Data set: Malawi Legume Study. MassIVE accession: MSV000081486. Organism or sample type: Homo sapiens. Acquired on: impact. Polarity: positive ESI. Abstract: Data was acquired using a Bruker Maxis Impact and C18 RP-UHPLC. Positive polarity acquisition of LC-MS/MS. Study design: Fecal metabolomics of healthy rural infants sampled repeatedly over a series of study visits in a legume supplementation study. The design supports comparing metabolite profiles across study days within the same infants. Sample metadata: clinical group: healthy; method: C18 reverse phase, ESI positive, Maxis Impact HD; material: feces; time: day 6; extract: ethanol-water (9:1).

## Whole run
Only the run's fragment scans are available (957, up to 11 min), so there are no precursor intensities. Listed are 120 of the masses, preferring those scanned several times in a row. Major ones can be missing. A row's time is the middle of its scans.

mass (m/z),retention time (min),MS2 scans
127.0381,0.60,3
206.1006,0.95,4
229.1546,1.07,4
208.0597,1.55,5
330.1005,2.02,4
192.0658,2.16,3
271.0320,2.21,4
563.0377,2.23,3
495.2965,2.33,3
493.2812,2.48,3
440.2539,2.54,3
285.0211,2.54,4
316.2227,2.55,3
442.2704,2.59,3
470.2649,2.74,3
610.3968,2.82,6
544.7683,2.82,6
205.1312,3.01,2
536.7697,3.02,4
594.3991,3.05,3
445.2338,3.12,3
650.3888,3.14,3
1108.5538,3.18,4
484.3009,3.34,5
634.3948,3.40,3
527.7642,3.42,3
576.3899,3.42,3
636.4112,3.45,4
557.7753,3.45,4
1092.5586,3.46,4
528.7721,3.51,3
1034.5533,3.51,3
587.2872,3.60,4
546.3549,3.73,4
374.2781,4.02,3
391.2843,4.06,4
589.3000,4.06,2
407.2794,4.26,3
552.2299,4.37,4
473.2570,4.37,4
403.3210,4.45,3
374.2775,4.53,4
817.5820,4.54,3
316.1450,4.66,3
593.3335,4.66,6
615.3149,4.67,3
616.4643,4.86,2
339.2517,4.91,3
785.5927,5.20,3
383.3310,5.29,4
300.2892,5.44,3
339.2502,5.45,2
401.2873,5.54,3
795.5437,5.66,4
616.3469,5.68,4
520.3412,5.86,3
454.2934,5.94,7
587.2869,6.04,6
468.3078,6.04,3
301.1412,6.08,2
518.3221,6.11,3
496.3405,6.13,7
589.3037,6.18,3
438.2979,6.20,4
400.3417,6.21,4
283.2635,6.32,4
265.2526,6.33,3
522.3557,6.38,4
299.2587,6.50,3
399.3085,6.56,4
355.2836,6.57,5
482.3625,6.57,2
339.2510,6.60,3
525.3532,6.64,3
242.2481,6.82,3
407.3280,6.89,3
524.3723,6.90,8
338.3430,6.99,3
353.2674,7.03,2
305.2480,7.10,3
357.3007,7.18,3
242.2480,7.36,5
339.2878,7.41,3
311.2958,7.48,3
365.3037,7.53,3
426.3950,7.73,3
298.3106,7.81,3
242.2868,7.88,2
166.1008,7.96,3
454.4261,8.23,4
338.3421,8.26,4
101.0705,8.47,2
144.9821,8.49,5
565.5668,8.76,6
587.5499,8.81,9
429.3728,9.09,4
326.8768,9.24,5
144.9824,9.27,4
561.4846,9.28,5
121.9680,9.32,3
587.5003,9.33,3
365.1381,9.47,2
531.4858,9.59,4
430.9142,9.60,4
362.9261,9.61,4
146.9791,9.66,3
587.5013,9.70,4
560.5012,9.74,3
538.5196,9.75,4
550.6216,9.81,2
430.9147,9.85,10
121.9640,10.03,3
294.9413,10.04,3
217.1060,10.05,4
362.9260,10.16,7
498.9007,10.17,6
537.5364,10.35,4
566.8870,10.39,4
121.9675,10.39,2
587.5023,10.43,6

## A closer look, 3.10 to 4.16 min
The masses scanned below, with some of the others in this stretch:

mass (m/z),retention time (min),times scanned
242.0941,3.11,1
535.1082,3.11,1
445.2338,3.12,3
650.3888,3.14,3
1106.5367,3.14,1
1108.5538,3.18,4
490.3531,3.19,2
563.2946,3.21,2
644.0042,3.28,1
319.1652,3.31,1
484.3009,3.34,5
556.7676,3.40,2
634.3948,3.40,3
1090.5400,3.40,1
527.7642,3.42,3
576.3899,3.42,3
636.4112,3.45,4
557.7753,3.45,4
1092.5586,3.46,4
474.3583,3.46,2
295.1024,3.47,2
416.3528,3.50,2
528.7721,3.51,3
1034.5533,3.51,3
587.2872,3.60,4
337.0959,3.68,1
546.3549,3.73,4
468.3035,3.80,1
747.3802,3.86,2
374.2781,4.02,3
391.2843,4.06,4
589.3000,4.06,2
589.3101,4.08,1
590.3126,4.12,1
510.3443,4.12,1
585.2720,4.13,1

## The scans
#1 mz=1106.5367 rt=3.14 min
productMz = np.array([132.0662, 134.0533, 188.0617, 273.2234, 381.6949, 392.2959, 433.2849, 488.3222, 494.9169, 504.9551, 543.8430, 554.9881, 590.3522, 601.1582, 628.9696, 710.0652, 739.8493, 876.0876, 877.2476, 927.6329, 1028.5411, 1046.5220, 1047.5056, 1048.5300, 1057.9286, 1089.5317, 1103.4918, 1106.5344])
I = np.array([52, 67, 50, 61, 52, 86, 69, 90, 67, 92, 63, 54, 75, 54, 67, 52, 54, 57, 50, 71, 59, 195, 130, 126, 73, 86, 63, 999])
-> Ion formula probably C52H84NO24+.
Assigned peaks: 1106.5344 C52H84NO24+ precursor; 1048.5300 C50H82NO22+ (loss of C2H2O2); 1047.5056 C50H79O23+ (loss of C2H5NO); 1046.5220 C50H80NO22+ (loss of C2H4O2); 1028.5411 C51H82NO20+ (loss of CH2O4); 488.3222 C25H46NO8+; 392.2959 C27H38NO+; 273.2234 C19H29O+; 132.0662 C5H10NO3+

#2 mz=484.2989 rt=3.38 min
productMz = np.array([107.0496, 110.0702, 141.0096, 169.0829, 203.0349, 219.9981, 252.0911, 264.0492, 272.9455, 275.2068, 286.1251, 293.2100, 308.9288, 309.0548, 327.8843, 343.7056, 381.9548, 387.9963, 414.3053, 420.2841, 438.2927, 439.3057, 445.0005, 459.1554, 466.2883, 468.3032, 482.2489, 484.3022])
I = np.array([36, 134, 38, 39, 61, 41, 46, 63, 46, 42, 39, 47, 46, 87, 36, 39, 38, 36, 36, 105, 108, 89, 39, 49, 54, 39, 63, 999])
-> Precursor loses H2O to 466.2883, CH2O2 to 438.2927, CH2O2 + H2O to 420.2841.

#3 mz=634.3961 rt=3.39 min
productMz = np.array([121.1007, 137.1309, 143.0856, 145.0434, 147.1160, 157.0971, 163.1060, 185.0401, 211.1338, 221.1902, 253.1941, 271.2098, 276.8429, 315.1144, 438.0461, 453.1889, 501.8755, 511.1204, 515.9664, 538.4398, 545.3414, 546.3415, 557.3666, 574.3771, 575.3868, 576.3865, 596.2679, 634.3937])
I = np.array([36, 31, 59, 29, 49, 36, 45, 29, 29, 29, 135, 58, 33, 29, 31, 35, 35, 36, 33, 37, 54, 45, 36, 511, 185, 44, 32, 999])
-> Ion formula probably C35H56NO9+.
Assigned peaks: 634.3937 C35H56NO9+ precursor; 576.3865 C33H54NO7+ (loss of C2H2O2); 574.3771 C33H52NO7+ (loss of C2H4O2); 557.3666 C30H53O9+ (loss of C5H3N); 546.3415 C31H48NO7+ (loss of C4H8O2); 315.1144 C25H15+; 253.1941 C19H25+; 221.1902 C15H25O+; 211.1338 C12H19O3+; 147.1160 C11H15+; 143.0856 C11H11+; 121.1007 C9H13+

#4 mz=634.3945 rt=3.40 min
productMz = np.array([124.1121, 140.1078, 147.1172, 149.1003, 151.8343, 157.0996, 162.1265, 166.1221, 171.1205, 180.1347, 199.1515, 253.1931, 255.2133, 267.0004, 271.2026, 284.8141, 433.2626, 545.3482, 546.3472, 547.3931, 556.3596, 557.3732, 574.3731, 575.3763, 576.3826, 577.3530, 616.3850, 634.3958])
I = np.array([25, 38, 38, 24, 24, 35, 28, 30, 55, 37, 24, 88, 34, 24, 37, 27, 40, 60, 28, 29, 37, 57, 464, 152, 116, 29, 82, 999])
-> Precursor loses H2O to 616.3850, C2H4O2 to 574.3731. Small ions: 147.1172 C11H15+, 140.1078 C8H14NO+, 124.1121 C8H14N+.

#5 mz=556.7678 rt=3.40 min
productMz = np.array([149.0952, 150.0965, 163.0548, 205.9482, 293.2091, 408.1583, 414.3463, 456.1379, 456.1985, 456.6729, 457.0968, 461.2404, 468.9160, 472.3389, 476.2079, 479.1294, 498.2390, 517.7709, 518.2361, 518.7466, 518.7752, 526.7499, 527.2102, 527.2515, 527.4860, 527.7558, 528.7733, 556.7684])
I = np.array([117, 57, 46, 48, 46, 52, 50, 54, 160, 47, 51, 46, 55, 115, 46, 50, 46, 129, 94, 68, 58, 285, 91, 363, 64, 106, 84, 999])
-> Precursor loses CO to 528.7733.

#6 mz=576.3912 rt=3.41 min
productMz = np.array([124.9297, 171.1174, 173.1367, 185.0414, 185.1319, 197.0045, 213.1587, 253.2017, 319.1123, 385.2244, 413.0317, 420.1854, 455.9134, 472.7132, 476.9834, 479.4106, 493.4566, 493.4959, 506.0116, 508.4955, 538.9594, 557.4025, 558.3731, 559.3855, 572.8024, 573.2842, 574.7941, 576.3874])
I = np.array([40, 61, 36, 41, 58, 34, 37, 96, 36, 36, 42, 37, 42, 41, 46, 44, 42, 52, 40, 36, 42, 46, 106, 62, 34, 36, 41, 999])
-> Ion formula probably C33H54NO7+. This scan alone may not settle the call.

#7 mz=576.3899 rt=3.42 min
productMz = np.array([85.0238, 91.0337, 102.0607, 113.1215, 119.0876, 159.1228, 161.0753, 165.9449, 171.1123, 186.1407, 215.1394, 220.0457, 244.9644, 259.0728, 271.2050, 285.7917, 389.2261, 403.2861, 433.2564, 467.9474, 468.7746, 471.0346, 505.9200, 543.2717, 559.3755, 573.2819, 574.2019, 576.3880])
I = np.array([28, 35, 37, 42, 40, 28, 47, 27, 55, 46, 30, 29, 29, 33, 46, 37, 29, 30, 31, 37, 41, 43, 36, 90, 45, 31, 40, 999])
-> Ion formula probably C33H54NO7+.

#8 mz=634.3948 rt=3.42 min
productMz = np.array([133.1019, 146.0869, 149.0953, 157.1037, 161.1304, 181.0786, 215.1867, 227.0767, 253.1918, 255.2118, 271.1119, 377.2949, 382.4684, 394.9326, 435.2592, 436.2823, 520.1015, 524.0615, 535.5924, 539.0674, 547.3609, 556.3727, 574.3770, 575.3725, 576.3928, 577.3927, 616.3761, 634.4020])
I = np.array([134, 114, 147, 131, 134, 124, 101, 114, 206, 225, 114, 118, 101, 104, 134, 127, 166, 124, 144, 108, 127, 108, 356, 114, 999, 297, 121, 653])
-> Precursor loses C2H4O2 to 574.3770. Small ions: 133.1019 C10H13+.

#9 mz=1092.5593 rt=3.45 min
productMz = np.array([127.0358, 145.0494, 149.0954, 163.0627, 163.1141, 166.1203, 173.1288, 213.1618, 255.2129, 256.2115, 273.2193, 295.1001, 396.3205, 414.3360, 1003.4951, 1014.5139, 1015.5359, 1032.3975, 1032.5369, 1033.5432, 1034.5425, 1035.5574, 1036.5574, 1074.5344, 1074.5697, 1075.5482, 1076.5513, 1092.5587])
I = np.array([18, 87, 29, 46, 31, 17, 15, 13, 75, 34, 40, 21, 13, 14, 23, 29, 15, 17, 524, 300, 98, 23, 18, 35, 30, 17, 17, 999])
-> Ion formula probably C52H86NO23+.
Structure candidates for C52H85NO23 [M+H]+, most likely first: CC(=O)OC1CC(C)CNC12OC1CC3C4CCC5CC(OC6OC(CO)C(OC7OC(CO)C(O)C(OC8OCC(O)C(O)C8O)C7OC7OC(CO)C(O)C(O)C7O)C(O)C6O)CCC5(C)C4CCC3(C)C1C2C 0.40; other 0.60
Assigned peaks: 1032.5369 C50H82NO21+ (loss of C2H4O2); 1014.5139 C46H80NO23+ (loss of C6H6); 1003.4951 C52H75O19+; 273.2193 C19H29O+; 255.2129 C19H27+; 149.0954 C10H13O+; 145.0494 C6H9O4+

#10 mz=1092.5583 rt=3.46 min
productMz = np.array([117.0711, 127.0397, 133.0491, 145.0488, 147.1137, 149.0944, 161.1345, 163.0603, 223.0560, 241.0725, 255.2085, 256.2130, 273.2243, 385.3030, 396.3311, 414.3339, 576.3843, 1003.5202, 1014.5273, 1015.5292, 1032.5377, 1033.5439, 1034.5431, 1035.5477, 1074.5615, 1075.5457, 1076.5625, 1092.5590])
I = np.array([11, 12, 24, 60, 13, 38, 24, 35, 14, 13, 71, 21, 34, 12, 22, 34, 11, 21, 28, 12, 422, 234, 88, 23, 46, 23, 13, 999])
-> Ion formula probably C52H86NO23+.
Structure candidates for C52H85NO23 [M+H]+, most likely first: CC(=O)OC1CC(C)CNC12OC1CC3C4CCC5CC(OC6OC(CO)C(OC7OC(CO)C(O)C(OC8OCC(O)C(O)C8O)C7OC7OC(CO)C(O)C(O)C7O)C(O)C6O)CCC5(C)C4CCC3(C)C1C2C 0.40; other 0.60
Assigned peaks: 1092.5590 C52H86NO23+ precursor; 1032.5377 C50H82NO21+ (loss of C2H4O2); 1014.5273 C50H80NO20+ (loss of C2H6O3); 163.0603 C6H11O5+; 145.0488 C6H9O4+; 133.0491 C5H9O4+

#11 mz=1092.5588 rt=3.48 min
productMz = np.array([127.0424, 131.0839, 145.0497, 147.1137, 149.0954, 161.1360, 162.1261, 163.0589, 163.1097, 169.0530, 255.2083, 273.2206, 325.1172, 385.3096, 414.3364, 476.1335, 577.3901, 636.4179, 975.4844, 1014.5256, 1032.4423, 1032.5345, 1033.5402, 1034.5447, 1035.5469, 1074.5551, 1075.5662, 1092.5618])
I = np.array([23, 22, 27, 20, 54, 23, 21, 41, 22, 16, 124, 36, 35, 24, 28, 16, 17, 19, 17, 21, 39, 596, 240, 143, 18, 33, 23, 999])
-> Ion formula probably C52H86NO23+.
Structure candidates for C52H85NO23 [M+H]+, most likely first: CC(=O)OC1CC(C)CNC12OC1CC3C4CCC5CC(OC6OC(CO)C(OC7OC(CO)C(O)C(OC8OCC(O)C(O)C8O)C7OC7OC(CO)C(O)C(O)C7O)C(O)C6O)CCC5(C)C4CCC3(C)C1C2C 0.40; other 0.60
Assigned peaks: 1092.5618 C52H86NO23+ precursor; 1074.5551 C52H84NO22+ (loss of H2O); 1032.5345 C50H82NO21+ (loss of C2H4O2); 414.3364 C27H44NO2+; 385.3096 C26H41O2+; 273.2206 C19H29O+; 163.0589 C6H11O5+; 149.0954 C10H13O+; 145.0497 C6H9O4+

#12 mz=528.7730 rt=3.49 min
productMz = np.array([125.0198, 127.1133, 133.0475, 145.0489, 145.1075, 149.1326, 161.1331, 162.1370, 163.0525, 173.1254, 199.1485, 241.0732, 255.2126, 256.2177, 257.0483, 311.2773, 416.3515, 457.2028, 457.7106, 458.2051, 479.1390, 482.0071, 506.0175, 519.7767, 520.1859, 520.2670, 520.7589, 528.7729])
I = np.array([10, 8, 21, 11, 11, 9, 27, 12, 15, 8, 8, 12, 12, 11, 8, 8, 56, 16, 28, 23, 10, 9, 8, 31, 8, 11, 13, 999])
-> Small ions: 161.1331 C12H17+, 149.1326 C11H17+, 145.1075 C5H13N4O+.

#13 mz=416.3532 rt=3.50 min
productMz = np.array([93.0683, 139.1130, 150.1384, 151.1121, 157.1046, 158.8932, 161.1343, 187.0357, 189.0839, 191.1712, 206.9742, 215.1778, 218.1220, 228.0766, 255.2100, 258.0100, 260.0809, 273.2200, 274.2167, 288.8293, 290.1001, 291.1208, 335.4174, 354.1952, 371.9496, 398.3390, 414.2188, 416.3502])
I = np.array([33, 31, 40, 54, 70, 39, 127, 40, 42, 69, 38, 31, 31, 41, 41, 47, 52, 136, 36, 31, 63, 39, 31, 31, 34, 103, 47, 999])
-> [M+H]+ of C27H45NO2; best candidate, uncertain: Tomatidine, CC1CCC2(NC1)OC1CC3C4CCC5CC(O)CCC5(C)C4CCC3(C)C1C2C.

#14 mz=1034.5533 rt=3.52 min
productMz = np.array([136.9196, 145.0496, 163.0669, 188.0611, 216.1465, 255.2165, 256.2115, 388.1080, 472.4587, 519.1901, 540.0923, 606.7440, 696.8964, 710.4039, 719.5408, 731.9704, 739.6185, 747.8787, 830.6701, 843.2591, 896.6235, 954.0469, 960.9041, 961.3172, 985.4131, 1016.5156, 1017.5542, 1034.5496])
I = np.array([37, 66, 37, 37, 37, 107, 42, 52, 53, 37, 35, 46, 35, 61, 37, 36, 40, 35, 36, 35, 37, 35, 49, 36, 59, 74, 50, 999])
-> Ion formula probably C50H84NO21+.

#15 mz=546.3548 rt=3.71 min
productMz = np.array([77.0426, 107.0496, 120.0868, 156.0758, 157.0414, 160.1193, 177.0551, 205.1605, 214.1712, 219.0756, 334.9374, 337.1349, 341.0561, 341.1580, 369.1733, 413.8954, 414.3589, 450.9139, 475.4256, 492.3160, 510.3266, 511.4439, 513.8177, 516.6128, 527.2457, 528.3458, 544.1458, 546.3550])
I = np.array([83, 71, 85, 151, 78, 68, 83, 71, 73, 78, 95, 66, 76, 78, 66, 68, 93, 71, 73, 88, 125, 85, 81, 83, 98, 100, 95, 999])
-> Ion formula probably C30H48N3O6+. This scan alone may not settle the call.

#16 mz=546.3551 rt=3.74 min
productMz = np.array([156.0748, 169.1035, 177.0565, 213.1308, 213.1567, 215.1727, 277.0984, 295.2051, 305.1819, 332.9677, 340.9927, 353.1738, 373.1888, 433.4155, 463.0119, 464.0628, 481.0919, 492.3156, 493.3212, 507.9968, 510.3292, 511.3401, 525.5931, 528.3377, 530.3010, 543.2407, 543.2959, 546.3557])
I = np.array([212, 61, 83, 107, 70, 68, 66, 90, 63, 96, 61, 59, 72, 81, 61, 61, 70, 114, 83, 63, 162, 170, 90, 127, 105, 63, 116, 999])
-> Ion formula probably C30H48N3O6+.

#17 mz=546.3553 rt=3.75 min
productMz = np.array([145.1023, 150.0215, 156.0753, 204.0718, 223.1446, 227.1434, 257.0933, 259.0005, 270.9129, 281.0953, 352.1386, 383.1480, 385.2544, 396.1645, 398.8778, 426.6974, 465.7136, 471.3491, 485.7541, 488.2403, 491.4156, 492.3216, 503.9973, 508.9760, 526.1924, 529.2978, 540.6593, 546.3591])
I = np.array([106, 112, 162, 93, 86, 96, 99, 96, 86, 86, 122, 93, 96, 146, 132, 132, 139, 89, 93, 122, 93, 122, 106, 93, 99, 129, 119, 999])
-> Ion formula C30H48N3O6+; adduct and structure open. This scan alone may not settle the call.

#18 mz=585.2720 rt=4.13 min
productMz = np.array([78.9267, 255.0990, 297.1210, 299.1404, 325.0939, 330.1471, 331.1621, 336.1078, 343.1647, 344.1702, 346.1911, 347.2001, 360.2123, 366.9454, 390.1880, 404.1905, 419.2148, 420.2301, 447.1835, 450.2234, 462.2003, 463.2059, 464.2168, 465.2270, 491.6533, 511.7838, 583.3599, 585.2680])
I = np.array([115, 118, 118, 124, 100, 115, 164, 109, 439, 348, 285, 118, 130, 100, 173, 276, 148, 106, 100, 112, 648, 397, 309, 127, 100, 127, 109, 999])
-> Ion formula probably C33H37N4O6+.
Assigned peaks: 585.2680 C33H37N4O6+ precursor; 464.2168 C26H30N3O5+; 462.2003 C26H28N3O5+; 390.1880 C28H24NO+; 347.2001 C24H27O2+; 346.1911 C22H24N3O+; 343.1647 C19H23N2O4+; 331.1621 C13H23N4O6+; 325.0939 C16H13N4O4+; 299.1404 C17H19N2O3+; 255.0990 C11H15N2O5+

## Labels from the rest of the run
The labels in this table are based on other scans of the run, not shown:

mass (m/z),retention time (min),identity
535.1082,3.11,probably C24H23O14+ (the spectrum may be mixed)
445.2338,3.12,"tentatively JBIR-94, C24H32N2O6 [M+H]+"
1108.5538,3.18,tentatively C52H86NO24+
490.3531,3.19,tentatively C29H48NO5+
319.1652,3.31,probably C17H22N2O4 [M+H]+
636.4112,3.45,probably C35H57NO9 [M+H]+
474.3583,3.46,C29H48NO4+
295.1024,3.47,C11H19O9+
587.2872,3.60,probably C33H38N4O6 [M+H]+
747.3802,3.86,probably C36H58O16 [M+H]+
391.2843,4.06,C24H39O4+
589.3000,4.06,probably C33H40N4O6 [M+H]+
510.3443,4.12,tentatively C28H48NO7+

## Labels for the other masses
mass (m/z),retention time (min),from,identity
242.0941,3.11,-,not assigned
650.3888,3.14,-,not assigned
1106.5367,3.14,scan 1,tentatively C52H84NO24+
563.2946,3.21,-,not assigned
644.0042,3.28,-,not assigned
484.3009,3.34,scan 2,not assigned
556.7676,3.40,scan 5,not assigned
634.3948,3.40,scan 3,tentatively C35H56NO9+
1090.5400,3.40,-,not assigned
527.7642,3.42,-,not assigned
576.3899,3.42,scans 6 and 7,tentatively C33H54NO7+
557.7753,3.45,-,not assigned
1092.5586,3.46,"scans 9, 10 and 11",tentatively C52H86NO23+
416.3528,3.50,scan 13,"tentatively Tomatidine, C27H45NO2 [M+H]+"
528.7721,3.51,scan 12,not assigned
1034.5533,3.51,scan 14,tentatively C50H84NO21+
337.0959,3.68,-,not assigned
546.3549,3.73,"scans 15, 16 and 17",tentatively C30H48N3O6+
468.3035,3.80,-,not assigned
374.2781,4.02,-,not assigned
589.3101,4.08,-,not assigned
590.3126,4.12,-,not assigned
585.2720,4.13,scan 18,tentatively C33H37N4O6+